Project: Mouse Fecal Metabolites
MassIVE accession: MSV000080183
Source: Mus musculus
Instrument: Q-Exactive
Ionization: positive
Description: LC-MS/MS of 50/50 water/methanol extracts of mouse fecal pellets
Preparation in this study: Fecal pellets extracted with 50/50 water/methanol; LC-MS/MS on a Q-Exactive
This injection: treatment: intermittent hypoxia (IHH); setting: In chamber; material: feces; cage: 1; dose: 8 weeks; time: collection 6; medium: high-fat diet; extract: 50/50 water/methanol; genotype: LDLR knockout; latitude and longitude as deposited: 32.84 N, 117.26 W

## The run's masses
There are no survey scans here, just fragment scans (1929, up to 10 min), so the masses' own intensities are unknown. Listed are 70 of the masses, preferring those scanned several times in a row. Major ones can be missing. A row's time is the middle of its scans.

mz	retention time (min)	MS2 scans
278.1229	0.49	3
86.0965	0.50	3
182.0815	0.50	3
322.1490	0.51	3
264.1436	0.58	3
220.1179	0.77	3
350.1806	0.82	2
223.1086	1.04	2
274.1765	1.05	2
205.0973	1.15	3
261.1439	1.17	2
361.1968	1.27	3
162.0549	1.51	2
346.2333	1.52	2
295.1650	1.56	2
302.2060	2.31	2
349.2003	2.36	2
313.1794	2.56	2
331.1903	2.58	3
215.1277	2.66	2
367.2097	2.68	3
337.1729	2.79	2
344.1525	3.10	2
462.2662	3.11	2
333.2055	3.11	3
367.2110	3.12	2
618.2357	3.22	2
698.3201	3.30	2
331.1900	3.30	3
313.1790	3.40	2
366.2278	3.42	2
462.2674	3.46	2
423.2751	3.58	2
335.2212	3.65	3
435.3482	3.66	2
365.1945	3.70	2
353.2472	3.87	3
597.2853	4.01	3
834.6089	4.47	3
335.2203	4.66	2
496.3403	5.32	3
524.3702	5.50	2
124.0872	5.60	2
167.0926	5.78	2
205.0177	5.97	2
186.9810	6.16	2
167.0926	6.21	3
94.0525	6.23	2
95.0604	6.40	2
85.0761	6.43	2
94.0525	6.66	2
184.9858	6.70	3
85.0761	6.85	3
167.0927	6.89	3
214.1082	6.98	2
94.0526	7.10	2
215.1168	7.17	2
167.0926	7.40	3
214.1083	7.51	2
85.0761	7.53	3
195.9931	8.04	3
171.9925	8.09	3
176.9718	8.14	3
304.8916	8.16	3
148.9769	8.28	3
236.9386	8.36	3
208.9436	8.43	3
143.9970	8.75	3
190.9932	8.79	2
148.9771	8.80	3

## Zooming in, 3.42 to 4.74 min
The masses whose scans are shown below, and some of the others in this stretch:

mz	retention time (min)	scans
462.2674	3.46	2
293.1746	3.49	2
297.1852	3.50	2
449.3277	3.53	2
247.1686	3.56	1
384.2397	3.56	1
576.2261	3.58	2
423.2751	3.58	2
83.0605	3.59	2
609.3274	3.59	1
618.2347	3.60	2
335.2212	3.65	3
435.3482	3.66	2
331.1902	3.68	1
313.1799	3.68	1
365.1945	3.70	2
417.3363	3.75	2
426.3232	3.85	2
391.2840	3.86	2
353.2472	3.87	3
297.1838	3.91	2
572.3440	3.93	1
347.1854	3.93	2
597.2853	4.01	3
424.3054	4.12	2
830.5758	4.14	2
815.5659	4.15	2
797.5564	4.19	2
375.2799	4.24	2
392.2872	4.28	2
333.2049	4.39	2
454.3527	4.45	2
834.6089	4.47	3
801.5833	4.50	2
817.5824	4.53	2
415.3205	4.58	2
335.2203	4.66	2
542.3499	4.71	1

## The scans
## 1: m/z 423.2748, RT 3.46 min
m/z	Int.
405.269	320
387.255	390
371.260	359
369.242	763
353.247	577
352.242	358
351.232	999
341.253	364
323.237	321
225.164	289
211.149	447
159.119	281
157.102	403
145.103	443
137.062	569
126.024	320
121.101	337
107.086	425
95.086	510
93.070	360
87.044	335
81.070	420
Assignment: Likely formula C24H38O6 ([M+H]+, ion C24H39O6+). Class: Steroids and steroid derivatives. This scan alone may not settle the call.
Peaks:
81.070 = C6H9+
87.044 = C4H7O2+
93.070 = C7H9+
95.086 = C7H11+
107.086 = C8H11+
121.101 = C9H13+
157.102 = C12H13+
211.149 = C16H19+
225.164 = C17H21+
323.237 = C23H31O+
351.232 = C24H31O2+
352.242 = C24H32O2+•
369.242 = C24H33O3+
387.255 = C24H35O4+
Chance of each structure for C24H38O6 [M+H]+:
CC(CCC(=O)O)C1CCC2C3C(O)CC4CC(O)CCC4(C)C3C(=O)C(O)C12C (0.13)
CC(CCC(=O)O)C1CCC2C3C(=O)C(O)C4CC(O)CCC4(C)C3CC(O)C12C (0.08)
none of these (0.79)

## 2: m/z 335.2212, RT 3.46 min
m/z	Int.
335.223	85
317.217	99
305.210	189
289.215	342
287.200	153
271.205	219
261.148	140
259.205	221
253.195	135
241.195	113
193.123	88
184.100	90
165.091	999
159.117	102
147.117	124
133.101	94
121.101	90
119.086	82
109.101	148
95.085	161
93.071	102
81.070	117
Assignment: Likely formula C20H30O4 ([M+H]+, ion C20H31O4+).
Peaks:
81.070 = C6H9+
93.071 = C7H9+
95.085 = C7H11+
109.101 = C8H13+
119.086 = C9H11+
121.101 = C9H13+
133.101 = C10H13+
147.117 = C11H15+
159.117 = C12H15+
165.091 = C10H13O2+
193.123 = C12H17O2+
241.195 = C18H25+
253.195 = C19H25+
259.205 = C18H27O+
261.148 = C16H21O3+
271.205 = C19H27O+
287.200 = C19H27O2+
289.215 = C19H29O2+
305.210 = C19H29O3+
335.223 = precursor

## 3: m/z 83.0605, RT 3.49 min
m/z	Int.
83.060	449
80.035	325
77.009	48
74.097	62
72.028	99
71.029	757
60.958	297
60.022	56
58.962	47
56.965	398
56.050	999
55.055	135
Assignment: The ion is C4H7N2+. This scan alone may not settle the call. Much of the strong signal is not assigned to this ion.

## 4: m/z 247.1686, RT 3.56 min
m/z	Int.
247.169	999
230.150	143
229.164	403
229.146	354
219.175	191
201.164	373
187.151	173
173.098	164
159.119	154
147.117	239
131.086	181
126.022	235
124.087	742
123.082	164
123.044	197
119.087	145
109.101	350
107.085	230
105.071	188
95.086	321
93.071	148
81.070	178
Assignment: The ion is C16H23O2+. This scan alone may not settle the call.

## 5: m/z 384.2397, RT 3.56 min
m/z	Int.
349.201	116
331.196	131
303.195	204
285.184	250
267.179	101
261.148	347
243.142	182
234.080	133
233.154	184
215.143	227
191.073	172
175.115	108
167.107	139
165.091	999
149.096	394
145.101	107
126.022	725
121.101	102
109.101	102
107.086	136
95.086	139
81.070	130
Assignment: Likely formula C20H30O6 ([M+NH4]+, ion C20H34NO6+).
Peaks:
81.070 = C6H9+
95.086 = C7H11+
107.086 = C8H11+
109.101 = C8H13+
121.101 = C9H13+
145.101 = C11H13+
149.096 = C10H13O+
165.091 = C10H13O2+
167.107 = C10H15O2+
191.073 = C14H9N+•
233.154 = C15H21O2+
267.179 = C12H27O6+
285.184 = C19H25O2+
303.195 = C19H27O3+
349.201 = C20H29O5+

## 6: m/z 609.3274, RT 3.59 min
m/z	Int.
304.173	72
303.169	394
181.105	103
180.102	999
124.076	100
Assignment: Ion formula probably C33H45N4O7+. Class: Tetrapyrroles and derivatives.
Peaks:
124.076 = C7H10NO+
180.102 = C10H14NO2+
303.169 = C17H23N2O3+

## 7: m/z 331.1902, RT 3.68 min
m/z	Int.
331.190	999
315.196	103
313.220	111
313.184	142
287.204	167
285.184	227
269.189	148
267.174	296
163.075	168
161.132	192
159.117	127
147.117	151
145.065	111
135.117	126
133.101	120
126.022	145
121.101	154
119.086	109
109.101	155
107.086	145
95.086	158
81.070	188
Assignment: The ion is C20H27O4+.
Peaks:
81.070 = C6H9+
95.086 = C7H11+
107.086 = C8H11+
109.101 = C8H13+
119.086 = C9H11+
121.101 = C9H13+
133.101 = C10H13+
135.117 = C10H15+
145.065 = C10H9O+
147.117 = C11H15+
159.117 = C12H15+
161.132 = C12H17+
163.075 = C10H11O2+
267.174 = C19H23O+
269.189 = C19H25O+
285.184 = C19H25O2+
331.190 = precursor

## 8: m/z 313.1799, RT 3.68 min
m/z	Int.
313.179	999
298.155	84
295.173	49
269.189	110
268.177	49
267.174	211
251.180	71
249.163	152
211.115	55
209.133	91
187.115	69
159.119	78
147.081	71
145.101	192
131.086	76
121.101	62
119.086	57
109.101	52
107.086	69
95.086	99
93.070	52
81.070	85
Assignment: The ion is C20H25O3+.
Peaks:
81.070 = C6H9+
93.070 = C7H9+
95.086 = C7H11+
107.086 = C8H11+
109.101 = C8H13+
119.086 = C9H11+
121.101 = C9H13+
131.086 = C10H11+
145.101 = C11H13+
147.081 = C10H11O+
209.133 = C16H17+
249.163 = C19H21+
251.180 = C19H23+
267.174 = C19H23O+
269.189 = C19H25O+
298.155 = C19H22O3+•
313.179 = precursor

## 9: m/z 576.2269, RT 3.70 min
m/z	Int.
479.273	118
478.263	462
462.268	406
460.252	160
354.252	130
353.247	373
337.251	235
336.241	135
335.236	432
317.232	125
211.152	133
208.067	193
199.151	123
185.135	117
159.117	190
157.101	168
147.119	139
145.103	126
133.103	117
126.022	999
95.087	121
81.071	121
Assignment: The ion is C26H42NO9S2+. Class: Steroids and steroid derivatives.
Peaks:
81.071 = C6H9+
95.087 = C7H11+
126.022 = C2H8NO3S+
157.101 = C12H13+
159.117 = C12H15+
185.135 = C11H21S+
199.151 = C12H23S+
211.152 = C13H23S+
335.236 = C24H31O+
337.251 = C24H33O+
353.247 = C24H33O2+
460.252 = C22H38NO9+
462.268 = C22H40NO9+
478.263 = C26H40NO5S+
479.273 = C26H41NO5S+•

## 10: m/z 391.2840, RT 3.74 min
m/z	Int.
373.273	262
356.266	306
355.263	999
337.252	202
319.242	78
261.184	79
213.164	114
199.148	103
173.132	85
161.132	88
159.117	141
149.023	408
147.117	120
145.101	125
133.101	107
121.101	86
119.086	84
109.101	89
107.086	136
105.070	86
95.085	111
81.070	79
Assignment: The ion is C24H39O4+. Class: Steroids and steroid derivatives.
Peaks:
81.070 = C6H9+
95.085 = C7H11+
105.070 = C8H9+
107.086 = C8H11+
109.101 = C8H13+
119.086 = C9H11+
121.101 = C9H13+
133.101 = C10H13+
145.101 = C11H13+
147.117 = C11H15+
149.023 = C8H5O3+
159.117 = C12H15+
161.132 = C12H17+
173.132 = C13H17+
199.148 = C15H19+
213.164 = C16H21+
261.184 = C17H25O2+
319.242 = C24H31+
337.252 = C24H33O+
355.263 = C24H35O2+
373.273 = C24H37O3+

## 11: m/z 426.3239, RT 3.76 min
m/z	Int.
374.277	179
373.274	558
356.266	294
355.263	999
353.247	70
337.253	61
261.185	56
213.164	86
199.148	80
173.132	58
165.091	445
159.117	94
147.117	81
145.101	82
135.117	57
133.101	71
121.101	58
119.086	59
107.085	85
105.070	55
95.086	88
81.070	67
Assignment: Tentative: cholic acid (C24H40O5, [M+NH4]+), CC(CCC(=O)O)C1CCC2C3C(O)CC4CC(O)CCC4(C)C3CC(O)C12C, or a close isomer. Belongs to Steroids and steroid derivatives.
Peaks:
81.070 = C6H9+
95.086 = C7H11+
105.070 = C8H9+
107.085 = C8H11+
119.086 = C9H11+
121.101 = C9H13+
133.101 = C10H13+
135.117 = C10H15+
145.101 = C11H13+
147.117 = C11H15+
159.117 = C12H15+
173.132 = C13H17+
199.148 = C15H19+
213.164 = C16H21+
337.253 = C24H33O+
355.263 = C24H35O2+
373.274 = C24H37O3+

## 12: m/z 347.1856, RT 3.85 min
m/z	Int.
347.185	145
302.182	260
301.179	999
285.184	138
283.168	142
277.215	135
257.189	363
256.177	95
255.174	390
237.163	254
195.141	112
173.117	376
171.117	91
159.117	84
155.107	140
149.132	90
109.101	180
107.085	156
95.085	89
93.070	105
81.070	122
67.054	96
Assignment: The ion is C20H27O5+.
Peaks:
67.054 = C5H7+
81.070 = C6H9+
93.070 = C7H9+
95.085 = C7H11+
107.085 = C8H11+
109.101 = C8H13+
149.132 = C11H17+
155.107 = C9H15O2+
159.117 = C12H15+
171.117 = C13H15+
173.117 = C9H17O3+
237.163 = C18H21+
255.174 = C18H23O+
257.189 = C18H25O+
283.168 = C19H23O2+
285.184 = C19H25O2+
301.179 = C19H25O3+
347.185 = precursor

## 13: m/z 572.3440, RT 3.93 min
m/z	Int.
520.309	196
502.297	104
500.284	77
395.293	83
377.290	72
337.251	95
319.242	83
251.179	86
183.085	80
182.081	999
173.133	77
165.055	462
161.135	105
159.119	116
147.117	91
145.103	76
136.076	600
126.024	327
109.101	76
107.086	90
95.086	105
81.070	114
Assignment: Low-mass fragments fit 173.133 C13H17+, 147.117 C11H15+, 109.101 C8H13+, 107.086 C8H11+, 95.086 C7H11+, 81.070 C6H9+. Formula: undetermined. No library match.

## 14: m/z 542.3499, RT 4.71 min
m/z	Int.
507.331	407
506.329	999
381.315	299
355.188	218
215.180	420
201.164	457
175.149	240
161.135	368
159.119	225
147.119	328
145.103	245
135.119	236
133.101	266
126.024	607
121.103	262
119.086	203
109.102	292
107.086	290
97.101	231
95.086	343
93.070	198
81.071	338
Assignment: Likely formula C29H51NO6S ([M+H]+, ion C29H52NO6S+). Class: Steroids and steroid derivatives.
Peaks:
81.071 = C6H9+
93.070 = C7H9+
95.086 = C7H11+
97.101 = C7H13+
107.086 = C8H11+
119.086 = C9H11+
133.101 = C10H13+
159.119 = C9H19S+
175.149 = C13H19+
201.164 = C15H21+
215.180 = C16H23+
381.315 = C27H41O+
506.329 = C29H48NO4S+
Chance of each structure for C29H51NO6S [M+H]+:
3alpha,7alpha-dihydroxy-5beta-cholestan-26-oyl taurine, CC(CCCC(C)C1CCC2C3C(O)CC4CC(O)CCC4(C)C3CCC12C)C(=O)NCCS(=O)(=O)O (0.19)
CC(CCCCCC(=O)NCCS(=O)(=O)O)C1CCC2C3CCC4CC(O)CCC4(C)C3CC(O)C12C (in silico) (0.04)
none of these (0.77)

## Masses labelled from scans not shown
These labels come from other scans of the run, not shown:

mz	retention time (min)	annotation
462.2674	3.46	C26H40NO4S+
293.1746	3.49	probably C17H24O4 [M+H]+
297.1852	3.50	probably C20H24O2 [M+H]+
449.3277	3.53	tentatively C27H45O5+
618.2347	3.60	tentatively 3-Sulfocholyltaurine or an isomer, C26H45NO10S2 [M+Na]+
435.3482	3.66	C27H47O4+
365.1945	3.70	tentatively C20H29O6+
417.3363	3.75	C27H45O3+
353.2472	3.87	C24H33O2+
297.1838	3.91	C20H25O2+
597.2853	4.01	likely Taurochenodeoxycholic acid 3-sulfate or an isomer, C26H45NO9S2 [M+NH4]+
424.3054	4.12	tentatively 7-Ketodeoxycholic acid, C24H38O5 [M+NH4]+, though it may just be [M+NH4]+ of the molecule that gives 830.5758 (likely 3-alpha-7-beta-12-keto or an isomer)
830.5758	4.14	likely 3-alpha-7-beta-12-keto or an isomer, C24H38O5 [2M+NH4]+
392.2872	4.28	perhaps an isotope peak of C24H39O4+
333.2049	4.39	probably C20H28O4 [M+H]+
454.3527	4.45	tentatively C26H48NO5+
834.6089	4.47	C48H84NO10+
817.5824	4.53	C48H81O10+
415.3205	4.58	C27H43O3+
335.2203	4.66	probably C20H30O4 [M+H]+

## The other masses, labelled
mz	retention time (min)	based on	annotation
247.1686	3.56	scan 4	probably C16H23O2+
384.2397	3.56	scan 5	probably C20H30O6 [M+NH4]+
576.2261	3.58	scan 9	C26H42NO9S2+
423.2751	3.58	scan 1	probably C24H38O6 [M+H]+
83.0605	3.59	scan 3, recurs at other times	probably C4H7N2+ (the spectrum may be mixed) (perhaps background, or a peak's tail)
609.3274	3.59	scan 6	tentatively C33H45N4O7+
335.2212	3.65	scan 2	probably C20H30O4 [M+H]+
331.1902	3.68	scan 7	C20H27O4+
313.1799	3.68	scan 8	C20H25O3+
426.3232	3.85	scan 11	tentatively cholic acid or an isomer, C24H40O5 [M+NH4]+
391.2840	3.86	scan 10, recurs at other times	C24H39O4+ (perhaps background, or a peak's tail)
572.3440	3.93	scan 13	unknown
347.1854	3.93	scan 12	C20H27O5+
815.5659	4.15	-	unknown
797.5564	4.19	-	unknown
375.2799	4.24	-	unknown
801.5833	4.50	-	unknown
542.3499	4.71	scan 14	probably C29H51NO6S [M+H]+